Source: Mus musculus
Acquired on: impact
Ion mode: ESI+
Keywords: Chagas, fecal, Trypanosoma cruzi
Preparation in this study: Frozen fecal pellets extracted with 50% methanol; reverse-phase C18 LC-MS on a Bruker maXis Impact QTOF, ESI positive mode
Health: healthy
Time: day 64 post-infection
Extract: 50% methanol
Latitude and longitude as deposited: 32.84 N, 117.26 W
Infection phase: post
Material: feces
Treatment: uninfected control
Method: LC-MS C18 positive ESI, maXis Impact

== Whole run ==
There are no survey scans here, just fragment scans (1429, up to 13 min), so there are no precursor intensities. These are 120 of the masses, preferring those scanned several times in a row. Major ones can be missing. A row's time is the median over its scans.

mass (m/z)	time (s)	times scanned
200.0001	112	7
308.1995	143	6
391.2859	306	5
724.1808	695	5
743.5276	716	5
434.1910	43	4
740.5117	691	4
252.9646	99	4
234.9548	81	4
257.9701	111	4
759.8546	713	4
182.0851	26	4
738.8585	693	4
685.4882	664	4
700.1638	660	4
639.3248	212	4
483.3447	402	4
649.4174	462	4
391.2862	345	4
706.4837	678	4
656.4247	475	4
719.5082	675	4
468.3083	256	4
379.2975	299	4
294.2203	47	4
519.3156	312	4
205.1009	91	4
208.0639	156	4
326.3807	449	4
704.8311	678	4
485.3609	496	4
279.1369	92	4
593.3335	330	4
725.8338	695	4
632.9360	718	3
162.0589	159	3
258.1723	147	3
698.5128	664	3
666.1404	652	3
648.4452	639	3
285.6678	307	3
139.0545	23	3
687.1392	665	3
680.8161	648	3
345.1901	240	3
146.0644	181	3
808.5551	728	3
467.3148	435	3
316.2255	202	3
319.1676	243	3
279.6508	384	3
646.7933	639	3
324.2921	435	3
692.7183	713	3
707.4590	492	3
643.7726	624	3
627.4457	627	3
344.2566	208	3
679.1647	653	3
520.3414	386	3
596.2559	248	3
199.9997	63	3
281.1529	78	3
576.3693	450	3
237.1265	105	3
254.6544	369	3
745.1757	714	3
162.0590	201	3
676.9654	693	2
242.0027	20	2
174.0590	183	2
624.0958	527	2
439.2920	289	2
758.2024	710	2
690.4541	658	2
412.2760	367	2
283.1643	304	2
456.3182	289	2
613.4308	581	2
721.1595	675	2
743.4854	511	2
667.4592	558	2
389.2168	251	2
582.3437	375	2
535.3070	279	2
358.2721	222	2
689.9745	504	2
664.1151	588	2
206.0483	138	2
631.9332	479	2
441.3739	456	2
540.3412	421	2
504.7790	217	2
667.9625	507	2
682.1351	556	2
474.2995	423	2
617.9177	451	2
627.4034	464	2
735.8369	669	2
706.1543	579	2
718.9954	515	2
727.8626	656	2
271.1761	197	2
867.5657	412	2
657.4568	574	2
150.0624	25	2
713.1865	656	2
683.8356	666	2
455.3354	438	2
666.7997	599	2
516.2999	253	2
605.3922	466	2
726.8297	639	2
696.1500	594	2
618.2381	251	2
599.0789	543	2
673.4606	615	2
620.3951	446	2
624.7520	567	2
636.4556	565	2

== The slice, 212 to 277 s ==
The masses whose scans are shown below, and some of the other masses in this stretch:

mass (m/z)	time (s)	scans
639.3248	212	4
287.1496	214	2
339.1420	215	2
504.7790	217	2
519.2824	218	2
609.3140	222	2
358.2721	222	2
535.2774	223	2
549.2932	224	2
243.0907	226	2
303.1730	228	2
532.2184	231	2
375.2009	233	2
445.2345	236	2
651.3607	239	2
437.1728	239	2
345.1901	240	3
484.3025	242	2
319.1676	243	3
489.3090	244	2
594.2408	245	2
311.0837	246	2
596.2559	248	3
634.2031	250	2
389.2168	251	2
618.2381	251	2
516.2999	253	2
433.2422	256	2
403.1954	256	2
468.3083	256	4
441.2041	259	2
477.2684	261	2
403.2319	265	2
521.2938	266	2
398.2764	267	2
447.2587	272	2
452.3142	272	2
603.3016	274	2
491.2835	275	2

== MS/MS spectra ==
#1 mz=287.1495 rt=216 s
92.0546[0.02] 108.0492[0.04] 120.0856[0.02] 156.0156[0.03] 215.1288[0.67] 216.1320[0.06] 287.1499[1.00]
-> C12H24NaO6+; most likely C12H24O6 as [M+Na]+. No structure assigned. Estimated probability 0.82. Likely class: Carboxylic acids and derivatives. This scan alone may not settle the call.
Candidates for C12H24O6 [M+Na]+, with the chance of each: 3-[2-[2-(2-propoxyethoxy)ethoxy]ethoxy]propanoic acid, CCCOCCOCCOCCOCCC(=O)O, p=39%; something else, p=61%
Assigned peaks: 215.1288 = C11H19O4+; 287.1499 = precursor

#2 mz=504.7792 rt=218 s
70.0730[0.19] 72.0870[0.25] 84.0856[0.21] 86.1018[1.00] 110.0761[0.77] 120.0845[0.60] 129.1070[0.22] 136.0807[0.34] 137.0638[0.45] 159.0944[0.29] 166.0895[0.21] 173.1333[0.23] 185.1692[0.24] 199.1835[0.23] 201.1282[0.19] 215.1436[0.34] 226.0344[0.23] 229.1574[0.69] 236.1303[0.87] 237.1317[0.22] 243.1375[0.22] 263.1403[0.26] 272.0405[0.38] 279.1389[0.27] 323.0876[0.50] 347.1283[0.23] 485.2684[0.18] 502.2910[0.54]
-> Unassigned.

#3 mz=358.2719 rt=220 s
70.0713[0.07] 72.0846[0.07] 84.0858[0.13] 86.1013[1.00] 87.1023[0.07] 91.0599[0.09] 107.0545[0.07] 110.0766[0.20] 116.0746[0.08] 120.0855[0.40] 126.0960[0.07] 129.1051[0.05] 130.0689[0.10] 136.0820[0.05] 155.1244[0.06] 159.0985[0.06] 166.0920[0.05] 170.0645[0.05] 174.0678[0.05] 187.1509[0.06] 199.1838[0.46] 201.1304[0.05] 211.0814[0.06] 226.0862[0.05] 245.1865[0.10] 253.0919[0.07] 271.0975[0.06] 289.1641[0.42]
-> Ion formula C18H36N3O4+; adduct and structure open. This scan alone may not settle the call. Much of the strong signal is not assigned to this ion.

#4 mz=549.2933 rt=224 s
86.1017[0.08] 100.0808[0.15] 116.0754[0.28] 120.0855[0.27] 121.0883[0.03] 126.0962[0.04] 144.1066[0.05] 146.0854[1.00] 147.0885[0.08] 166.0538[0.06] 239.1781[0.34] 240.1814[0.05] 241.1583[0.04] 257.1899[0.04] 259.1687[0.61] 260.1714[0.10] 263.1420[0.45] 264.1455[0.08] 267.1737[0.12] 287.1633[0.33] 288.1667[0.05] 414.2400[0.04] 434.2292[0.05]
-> Ion formula probably C27H41N4O8+. Estimated probability 0.63.
Assigned peaks: 239.1781 = C13H23N2O2+; 263.1420 = C14H19N2O3+; 434.2292 = C22H32N3O6+

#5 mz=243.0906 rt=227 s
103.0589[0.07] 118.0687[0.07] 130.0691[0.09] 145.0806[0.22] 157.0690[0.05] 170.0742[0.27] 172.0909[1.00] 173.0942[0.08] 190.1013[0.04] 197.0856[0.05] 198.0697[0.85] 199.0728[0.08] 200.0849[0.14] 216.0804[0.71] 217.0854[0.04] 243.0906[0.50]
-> Likely lumichrome, Cc1cc2nc3[nH]c(=O)[nH]c(=O)c3nc2cc1C (C12H10N4O2, [M+H]+). Much of the strong signal is not assigned to this ion.

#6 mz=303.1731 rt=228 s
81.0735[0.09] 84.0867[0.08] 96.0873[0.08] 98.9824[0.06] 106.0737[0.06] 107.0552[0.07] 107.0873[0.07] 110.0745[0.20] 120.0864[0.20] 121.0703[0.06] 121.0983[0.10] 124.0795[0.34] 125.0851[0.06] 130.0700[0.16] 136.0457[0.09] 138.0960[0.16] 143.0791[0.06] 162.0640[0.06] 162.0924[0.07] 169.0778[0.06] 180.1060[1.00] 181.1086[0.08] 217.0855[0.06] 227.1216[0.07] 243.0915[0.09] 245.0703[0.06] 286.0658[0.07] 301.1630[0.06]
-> Ion formula probably C17H23N2O3+. This scan alone may not settle the call. Much of the strong signal is not assigned to this ion.

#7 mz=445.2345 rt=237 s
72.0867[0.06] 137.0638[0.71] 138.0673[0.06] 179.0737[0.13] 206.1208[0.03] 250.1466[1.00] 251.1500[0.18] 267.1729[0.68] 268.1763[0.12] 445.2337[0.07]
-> Tentatively JBIR-94, COc1cc(CCC(=O)NCCCCNC(=O)CCc2ccc(O)c(OC)c2)ccc1O (C24H32N2O6, [M+H]+). Estimated probability 0.67. Likely class: Phenols.
Candidates for C24H32N2O6 [M+H]+, with the chance of each: JBIR-94, COc1cc(CCC(=O)NCCCCNC(=O)CCc2ccc(O)c(OC)c2)ccc1O, p=67%; something else, p=33%
Assigned peaks: 250.1466 = C14H20NO3+; 267.1729 = C14H23N2O3+; 445.2337 = precursor

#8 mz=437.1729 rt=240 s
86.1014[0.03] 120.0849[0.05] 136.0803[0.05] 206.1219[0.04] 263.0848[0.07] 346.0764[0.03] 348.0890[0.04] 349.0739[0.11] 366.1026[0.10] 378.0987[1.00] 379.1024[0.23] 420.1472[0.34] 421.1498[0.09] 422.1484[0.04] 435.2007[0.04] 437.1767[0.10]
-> Mass differences fit NH3 to 420.1472, C3H9N to 378.0987. Candidate ion formulas, none certain: C16H29N4O8S+ 0.21.

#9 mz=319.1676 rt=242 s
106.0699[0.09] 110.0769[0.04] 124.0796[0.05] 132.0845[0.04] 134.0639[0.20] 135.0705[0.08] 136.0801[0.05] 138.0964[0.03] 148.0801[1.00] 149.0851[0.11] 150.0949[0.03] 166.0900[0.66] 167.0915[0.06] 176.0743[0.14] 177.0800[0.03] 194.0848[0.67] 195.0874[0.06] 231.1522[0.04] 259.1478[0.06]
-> Ion formula C17H23N2O4+; adduct and structure open. This scan alone may not settle the call. Much of the strong signal is not assigned to this ion.

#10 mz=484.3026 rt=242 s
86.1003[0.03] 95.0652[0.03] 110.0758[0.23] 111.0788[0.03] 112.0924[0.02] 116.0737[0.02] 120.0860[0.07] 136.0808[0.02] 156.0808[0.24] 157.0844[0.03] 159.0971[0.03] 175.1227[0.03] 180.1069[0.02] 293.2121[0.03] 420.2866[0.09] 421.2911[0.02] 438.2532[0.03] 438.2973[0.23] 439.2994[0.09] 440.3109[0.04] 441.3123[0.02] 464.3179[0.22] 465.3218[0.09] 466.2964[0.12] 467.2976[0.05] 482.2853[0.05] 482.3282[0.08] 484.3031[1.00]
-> Mass differences fit CO2 to 440.3109, CH2O2 to 438.2973, CH2O2 + H2O to 420.2866.

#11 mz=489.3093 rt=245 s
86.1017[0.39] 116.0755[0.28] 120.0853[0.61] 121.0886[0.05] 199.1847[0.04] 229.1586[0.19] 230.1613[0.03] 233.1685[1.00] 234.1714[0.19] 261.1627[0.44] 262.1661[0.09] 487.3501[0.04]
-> C26H41N4O5+; most likely C26H40N4O5 as [M+H]+. No structure assigned. Much of the strong signal is not assigned to this ion.

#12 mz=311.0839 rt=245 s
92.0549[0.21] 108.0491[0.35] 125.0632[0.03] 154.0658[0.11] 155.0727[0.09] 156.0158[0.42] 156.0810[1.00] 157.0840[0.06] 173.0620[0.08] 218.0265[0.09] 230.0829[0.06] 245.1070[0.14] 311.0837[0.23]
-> Likely Sulfadimethoxine, COc1cc(NS(=O)(=O)c2ccc(N)cc2)nc(OC)n1 (C12H14N4O4S, [M+H]+). Estimated probability 0.79. Likely class: Benzene and substituted derivatives.
Candidates for C12H14N4O4S [M+H]+, with the chance of each: Sulfadimethoxine, COc1cc(NS(=O)(=O)c2ccc(N)cc2)nc(OC)n1, p=79%; sulphamoprine, COc1cc(OC)nc(NS(=O)(=O)c2ccc(N)cc2)n1, p=9%; Sulfadoxine, COc1ncnc(NS(=O)(=O)c2ccc(N)cc2)c1OC, p=5%; something else, p=7%
Assigned peaks: 92.0549 = C3H10NS+; 108.0491 = C3H10NOS+; 155.0727 = C8H11O3+; 156.0810 = C11H10N+; 245.1070 = C12H13N4O2+; 311.0837 = precursor

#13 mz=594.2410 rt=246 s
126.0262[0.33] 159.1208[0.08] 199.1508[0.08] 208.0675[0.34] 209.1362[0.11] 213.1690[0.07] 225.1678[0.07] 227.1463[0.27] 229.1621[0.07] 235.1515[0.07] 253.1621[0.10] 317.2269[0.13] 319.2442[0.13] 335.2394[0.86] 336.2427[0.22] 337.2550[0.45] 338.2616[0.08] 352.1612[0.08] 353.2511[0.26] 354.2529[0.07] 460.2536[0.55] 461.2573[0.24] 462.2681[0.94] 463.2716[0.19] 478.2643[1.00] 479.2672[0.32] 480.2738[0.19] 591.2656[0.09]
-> Ion formula probably C26H44NO10S2+. Estimated probability 0.64. Likely class: Steroids and steroid derivatives.
Assigned peaks: 159.1208 = C9H19S+; 199.1508 = C15H19+; 209.1362 = C13H21S+; 213.1690 = C13H25S+; 225.1678 = C14H25S+; 317.2269 = C24H29+; 319.2442 = C24H31+

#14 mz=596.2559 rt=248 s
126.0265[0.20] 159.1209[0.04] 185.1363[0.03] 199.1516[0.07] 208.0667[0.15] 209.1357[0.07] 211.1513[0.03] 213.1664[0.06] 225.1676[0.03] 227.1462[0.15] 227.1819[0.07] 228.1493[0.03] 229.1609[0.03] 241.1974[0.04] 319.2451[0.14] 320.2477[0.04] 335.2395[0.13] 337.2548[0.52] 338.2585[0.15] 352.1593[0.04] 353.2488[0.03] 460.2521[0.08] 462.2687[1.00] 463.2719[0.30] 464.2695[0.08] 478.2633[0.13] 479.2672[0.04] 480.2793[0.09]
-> [M+H]+ of C26H45NO10S2; a weak lead is 3-Sulfocholyltaurine, CC(CCC(=O)NCCS(=O)(=O)O)C1CCC2C3C(O)CC4CC(OS(=O)(=O)O)CCC4(C)C3CC(O)C12C or something close to it. Estimated probability 0.52. Likely class: Steroids and steroid derivatives.
Candidates for C26H45NO10S2 [M+H]+, with the chance of each: 3-Sulfocholyltaurine, CC(CCC(=O)NCCS(=O)(=O)O)C1CCC2C3C(O)CC4CC(OS(=O)(=O)O)CCC4(C)C3CC(O)C12C, p=40%; CC(CCC(=O)NCCS(=O)(=O)O)C1CCC2C3C(OS(=O)(=O)O)CC4CC(O)CCC4(C)C3CC(O)C12C, p=13%; CC(CCC(=O)NCCS(=O)(=O)O)C1CCC2C3C(OS(=O)(=O)O)C(O)C4CC(O)CCC4(C)C3CCC12C, p=6%; something else, p=41%
Assigned peaks: 159.1209 = C9H19S+; 199.1516 = C12H23S+; 208.0667 = C7H14NO4S+; 213.1664 = C16H21+; 227.1819 = C17H23+; 241.1974 = C18H25+; 337.2548 = C24H33O+

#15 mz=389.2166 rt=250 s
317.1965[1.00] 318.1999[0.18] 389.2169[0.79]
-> Ion formula probably C17H34NaO8+. Estimated probability 0.80.
Candidates for C17H34O8 [M+Na]+, with the chance of each: CCCCOCCOCCOCCOCCOCCOCCC(=O)O, p=37%; something else, p=63%

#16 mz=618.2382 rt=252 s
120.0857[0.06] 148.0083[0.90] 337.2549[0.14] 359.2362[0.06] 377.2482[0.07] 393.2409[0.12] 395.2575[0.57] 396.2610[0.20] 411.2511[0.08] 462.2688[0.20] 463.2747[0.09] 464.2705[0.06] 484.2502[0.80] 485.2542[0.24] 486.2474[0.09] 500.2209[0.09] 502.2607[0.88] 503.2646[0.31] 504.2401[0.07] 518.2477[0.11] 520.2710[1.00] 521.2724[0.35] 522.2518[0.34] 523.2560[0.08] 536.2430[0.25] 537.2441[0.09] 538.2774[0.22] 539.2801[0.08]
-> Comes out with scan 14, and together they fit one molecule, C26H45NO10S2, as [M+H]+ there and [M+Na]+ here. [M+Na]+ of C26H45NO10S2; a weak lead is 3-Sulfocholyltaurine, CC(CCC(=O)NCCS(=O)(=O)O)C1CCC2C3C(O)CC4CC(OS(=O)(=O)O)CCC4(C)C3CC(O)C12C or something close to it. Estimated probability 0.51. Likely class: Steroids and steroid derivatives.
Candidates for C26H45NO10S2 [M+Na]+, with the chance of each: 3-Sulfocholyltaurine, CC(CCC(=O)NCCS(=O)(=O)O)C1CCC2C3C(O)CC4CC(OS(=O)(=O)O)CCC4(C)C3CC(O)C12C, p=13%; CC(CCC(=O)NCCS(=O)(=O)O)C1CCC2C3C(OS(=O)(=O)O)CC4CC(O)CCC4(C)C3CC(O)C12C, p=9%; CC(CCC(=O)NCCS(=O)(=O)O)C1CCC2C3C(OS(=O)(=O)O)C(O)C4CC(O)CCC4(C)C3CCC12C, p=7%; something else, p=71%
Assigned peaks: 120.0857 = C5H14NS+; 148.0083 = C4H6NO3S+; 500.2209 = C24H38NO6S2+; 520.2710 = C26H43NNaO6S+

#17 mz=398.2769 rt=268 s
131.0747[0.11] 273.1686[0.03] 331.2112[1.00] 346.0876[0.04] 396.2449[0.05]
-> C18H40NO8+; most likely C18H36O8 as [M+NH4]+. No structure assigned. This ion alone may not settle the call. Estimated probability 0.78.
Assigned peaks: 331.2112 = C17H31O6+

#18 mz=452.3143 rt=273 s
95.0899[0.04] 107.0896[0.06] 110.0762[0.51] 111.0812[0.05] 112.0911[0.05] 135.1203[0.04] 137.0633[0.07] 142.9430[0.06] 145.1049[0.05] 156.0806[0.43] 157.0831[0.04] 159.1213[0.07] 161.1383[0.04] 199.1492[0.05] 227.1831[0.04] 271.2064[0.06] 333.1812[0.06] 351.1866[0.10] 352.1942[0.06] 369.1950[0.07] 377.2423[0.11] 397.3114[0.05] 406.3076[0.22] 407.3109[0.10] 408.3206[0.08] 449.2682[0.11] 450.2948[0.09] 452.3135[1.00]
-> Ion formula probably C24H42N3O5+.

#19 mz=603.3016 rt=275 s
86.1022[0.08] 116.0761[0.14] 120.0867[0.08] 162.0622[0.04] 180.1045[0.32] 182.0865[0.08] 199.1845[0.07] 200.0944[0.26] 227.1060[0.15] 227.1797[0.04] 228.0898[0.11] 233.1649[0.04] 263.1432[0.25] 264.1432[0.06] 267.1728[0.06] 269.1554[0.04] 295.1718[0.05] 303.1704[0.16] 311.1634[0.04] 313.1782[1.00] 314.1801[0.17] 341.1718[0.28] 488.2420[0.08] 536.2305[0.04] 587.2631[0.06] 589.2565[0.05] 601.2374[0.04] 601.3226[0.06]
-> Ion formula probably C30H43N4O9+. Estimated probability 0.53.
Assigned peaks: 180.1045 = C10H14NO2+; 200.0944 = C9H14NO4+; 227.1797 = C17H23+; 228.0898 = C10H14NO5+; 233.1649 = C14H21N2O+; 267.1728 = C14H23N2O3+; 269.1554 = C18H21O2+; 295.1718 = C20H23O2+; 313.1782 = C15H25N2O5+; 488.2420 = C25H34N3O7+

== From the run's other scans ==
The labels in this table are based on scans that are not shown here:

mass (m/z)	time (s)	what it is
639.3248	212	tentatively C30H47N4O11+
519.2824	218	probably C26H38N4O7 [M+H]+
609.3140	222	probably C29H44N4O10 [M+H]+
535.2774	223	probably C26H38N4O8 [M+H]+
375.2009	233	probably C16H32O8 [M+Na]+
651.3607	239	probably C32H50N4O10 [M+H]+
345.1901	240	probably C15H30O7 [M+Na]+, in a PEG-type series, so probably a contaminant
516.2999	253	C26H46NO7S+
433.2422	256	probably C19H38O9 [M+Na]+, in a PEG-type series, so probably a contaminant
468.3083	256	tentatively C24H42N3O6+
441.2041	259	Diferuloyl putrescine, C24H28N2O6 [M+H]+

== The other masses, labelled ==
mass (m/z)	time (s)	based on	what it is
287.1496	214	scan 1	probably C12H24O6 [M+Na]+
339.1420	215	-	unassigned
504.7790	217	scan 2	unassigned
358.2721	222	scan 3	probably C18H36N3O4+ (the spectrum may be mixed)
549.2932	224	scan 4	tentatively C27H41N4O8+
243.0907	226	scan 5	likely lumichrome, C12H10N4O2 [M+H]+ (the spectrum may be mixed)
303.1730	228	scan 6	tentatively C17H23N2O3+ (the spectrum may be mixed)
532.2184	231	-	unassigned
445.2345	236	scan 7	tentatively JBIR-94, C24H32N2O6 [M+H]+
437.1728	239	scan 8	unassigned
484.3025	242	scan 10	unassigned
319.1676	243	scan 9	probably C17H23N2O4+ (the spectrum may be mixed)
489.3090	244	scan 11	probably C26H40N4O5 [M+H]+ (the spectrum may be mixed)
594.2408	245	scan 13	tentatively C26H44NO10S2+
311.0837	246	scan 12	likely Sulfadimethoxine, C12H14N4O4S [M+H]+, often an added standard
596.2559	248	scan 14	tentatively 3-Sulfocholyltaurine or an isomer, C26H45NO10S2 [M+H]+
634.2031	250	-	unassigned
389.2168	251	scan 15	tentatively C17H34NaO8+, in a PEG-type series, so probably a contaminant
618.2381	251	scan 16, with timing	probably [M+Na]+ of the molecule that gives 596.2559 (tentatively 3-Sulfocholyltaurine or an isomer)
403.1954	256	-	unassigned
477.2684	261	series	probably a PEG-type polymer or detergent, one of a series 44.026 Da apart in neutral mass
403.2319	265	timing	probably [M+Na]+ of the molecule that gives 398.2764 (C18H36O8)
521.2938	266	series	probably a PEG-type polymer or detergent, one of a series 44.026 Da apart in neutral mass
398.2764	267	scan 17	probably C18H36O8 [M+NH4]+
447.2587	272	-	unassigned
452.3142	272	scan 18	tentatively C24H42N3O5+
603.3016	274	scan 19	tentatively C30H43N4O9+
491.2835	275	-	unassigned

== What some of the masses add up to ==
- At 248 s, 2 masses probably come from one molecule, tentatively 3-Sulfocholyltaurine or an isomer (C26H45NO10S2): 596.2559 [M+H]+ and 618.2381 [M+Na]+.
- At 267 s, 2 masses probably come from one molecule, C18H36O8: 398.2764 [M+NH4]+ and 403.2319 [M+Na]+.